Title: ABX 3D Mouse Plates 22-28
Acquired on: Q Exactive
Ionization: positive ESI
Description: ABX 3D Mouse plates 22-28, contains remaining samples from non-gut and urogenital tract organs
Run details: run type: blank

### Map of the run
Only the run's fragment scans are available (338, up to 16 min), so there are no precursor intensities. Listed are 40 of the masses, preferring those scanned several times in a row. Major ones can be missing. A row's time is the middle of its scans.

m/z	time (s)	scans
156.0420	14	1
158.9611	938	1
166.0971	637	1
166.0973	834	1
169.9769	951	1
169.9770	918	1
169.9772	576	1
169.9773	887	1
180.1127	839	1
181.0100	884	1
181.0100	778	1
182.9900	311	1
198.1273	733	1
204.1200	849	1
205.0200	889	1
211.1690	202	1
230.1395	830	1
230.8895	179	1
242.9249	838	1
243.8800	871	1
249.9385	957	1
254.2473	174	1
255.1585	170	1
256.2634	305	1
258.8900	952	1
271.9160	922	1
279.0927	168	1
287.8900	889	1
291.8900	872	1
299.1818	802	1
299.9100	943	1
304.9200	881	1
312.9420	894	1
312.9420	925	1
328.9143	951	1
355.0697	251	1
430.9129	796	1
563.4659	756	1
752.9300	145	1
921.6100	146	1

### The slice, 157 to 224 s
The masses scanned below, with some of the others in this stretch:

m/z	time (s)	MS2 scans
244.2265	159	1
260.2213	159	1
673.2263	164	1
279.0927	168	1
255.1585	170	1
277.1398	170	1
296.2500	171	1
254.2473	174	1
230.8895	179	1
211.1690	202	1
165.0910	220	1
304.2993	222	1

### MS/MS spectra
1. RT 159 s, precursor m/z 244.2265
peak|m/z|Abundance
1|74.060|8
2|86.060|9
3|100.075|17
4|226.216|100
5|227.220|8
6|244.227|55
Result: Ion C14H30NO2+, likely [M+H]+ of C14H29NO2; structure open.
Peak formulas, by exact mass:
- m/z 74.060 C3H8NO+
- m/z 86.060 C4H8NO+
- m/z 100.075 C5H10NO+
- m/z 226.216 C14H28NO+ (loss of H2O)
- m/z 244.227 C14H30NO2+ precursor

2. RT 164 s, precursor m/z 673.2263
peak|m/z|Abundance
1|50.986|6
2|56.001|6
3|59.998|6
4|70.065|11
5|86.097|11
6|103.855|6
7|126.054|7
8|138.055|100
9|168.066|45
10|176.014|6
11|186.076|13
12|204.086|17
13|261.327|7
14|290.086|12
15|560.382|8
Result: The ion is C25H41N2O19+. Likely class: Organooxygen compounds.
Possible structures for C25H42N2O20 [M+H-H2O]+ (probability):
- beta-Neup5Gc-(2->6)-Galp-(1->4)-GlcpNAc, CC(=O)NC1C(O)OC(CO)C(OC2OC(COC3(C(=O)O)CC(O)C(NC(=O)CO)C(C(O)C(O)CO)O3)C(O)C(O)C2O)C1O: 9%
- alpha-Neup5Gc-(2->3)-Galp-(1->4)-GlcNAcp, CC(=O)NC1C(O)OC(CO)C(OC2OC(CO)C(O)C(OC3(C(=O)O)CC(O)C(NC(=O)CO)C(C(O)C(O)CO)O3)C2O)C1O: 4%
- none of these: 87%
Peak formulas, by exact mass:
- m/z 70.065 C4H8N+
- m/z 86.097 C5H12N+
- m/z 126.054 C6H8NO2+
- m/z 138.055 C7H8NO2+
- m/z 168.066 C8H10NO3+
- m/z 186.076 C8H12NO4+
- m/z 204.086 C8H14NO5+
- m/z 290.086 C11H16NO8+

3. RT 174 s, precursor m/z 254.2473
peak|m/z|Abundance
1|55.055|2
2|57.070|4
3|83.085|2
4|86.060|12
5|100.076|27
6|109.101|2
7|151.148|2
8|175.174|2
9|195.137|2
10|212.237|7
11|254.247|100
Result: Tentative composition C16H32NO+.
Peak formulas, by exact mass:
- m/z 55.055 C4H7+
- m/z 57.070 C4H9+
- m/z 83.085 C6H11+
- m/z 86.060 C4H8NO+
- m/z 100.076 C5H10NO+
- m/z 109.101 C8H13+
- m/z 151.148 C11H19+
- m/z 212.237 C14H30N+ (loss of C2H2O)
- m/z 254.247 C16H32NO+ precursor

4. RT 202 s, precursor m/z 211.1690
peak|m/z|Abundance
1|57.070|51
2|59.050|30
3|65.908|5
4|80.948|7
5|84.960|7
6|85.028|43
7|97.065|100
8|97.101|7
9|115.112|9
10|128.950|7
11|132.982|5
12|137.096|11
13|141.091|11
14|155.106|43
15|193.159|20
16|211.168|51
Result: The ion is C13H23O2+. Likely class: Organooxygen compounds.
Peak formulas, by exact mass:
- m/z 57.070 C4H9+
- m/z 59.050 C3H7O+
- m/z 85.028 C4H5O2+
- m/z 97.065 C6H9O+
- m/z 97.101 C7H13+
- m/z 115.112 C7H15O+ (loss of C6H8O)
- m/z 137.096 C9H13O+ (loss of C4H10O)
- m/z 141.091 C8H13O2+ (loss of C5H10)
- m/z 155.106 C9H15O2+ (loss of C4H8)
- m/z 193.159 C13H21O+ (loss of H2O)
- m/z 211.168 C13H23O2+ precursor

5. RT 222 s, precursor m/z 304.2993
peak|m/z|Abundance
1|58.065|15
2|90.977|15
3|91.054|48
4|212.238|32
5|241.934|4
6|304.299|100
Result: Benzododecinium, CCCCCCCCCCCC[N+](C)(C)Cc1ccccc1 or a close isomer (C21H38N, [M]+). Likely class: Benzene and substituted derivatives.
Possible structures for C21H38N [M]+ (probability):
- Benzododecinium, CCCCCCCCCCCC[N+](C)(C)Cc1ccccc1: 48%
- none of these: 52%
Peak formulas, by exact mass:
- m/z 58.065 C3H8N+
- m/z 91.054 C7H7+
- m/z 212.238 C14H30N+ (loss of C7H8)
- m/z 304.299 C21H38N+ precursor

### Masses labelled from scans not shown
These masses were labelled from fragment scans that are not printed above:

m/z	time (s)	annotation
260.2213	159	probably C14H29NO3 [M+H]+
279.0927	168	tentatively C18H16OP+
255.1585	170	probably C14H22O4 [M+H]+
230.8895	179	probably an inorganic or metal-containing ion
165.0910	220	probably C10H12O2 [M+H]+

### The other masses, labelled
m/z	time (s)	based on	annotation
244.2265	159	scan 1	probably C14H29NO2 [M+H]+
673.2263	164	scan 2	C25H41N2O19+
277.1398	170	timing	probably [M+Na]+ of the molecule that gives 255.1585 (C14H22O4)
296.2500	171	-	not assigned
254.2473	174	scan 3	tentatively C16H32NO+
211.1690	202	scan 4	C13H23O2+
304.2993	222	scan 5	Benzododecinium or an isomer, C21H38N [M]+, usually a lab contaminant

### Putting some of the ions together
- At 170 s, 2 masses probably come from one molecule, C14H22O4: 255.1585 [M+H]+ and 277.1398 [M+Na]+.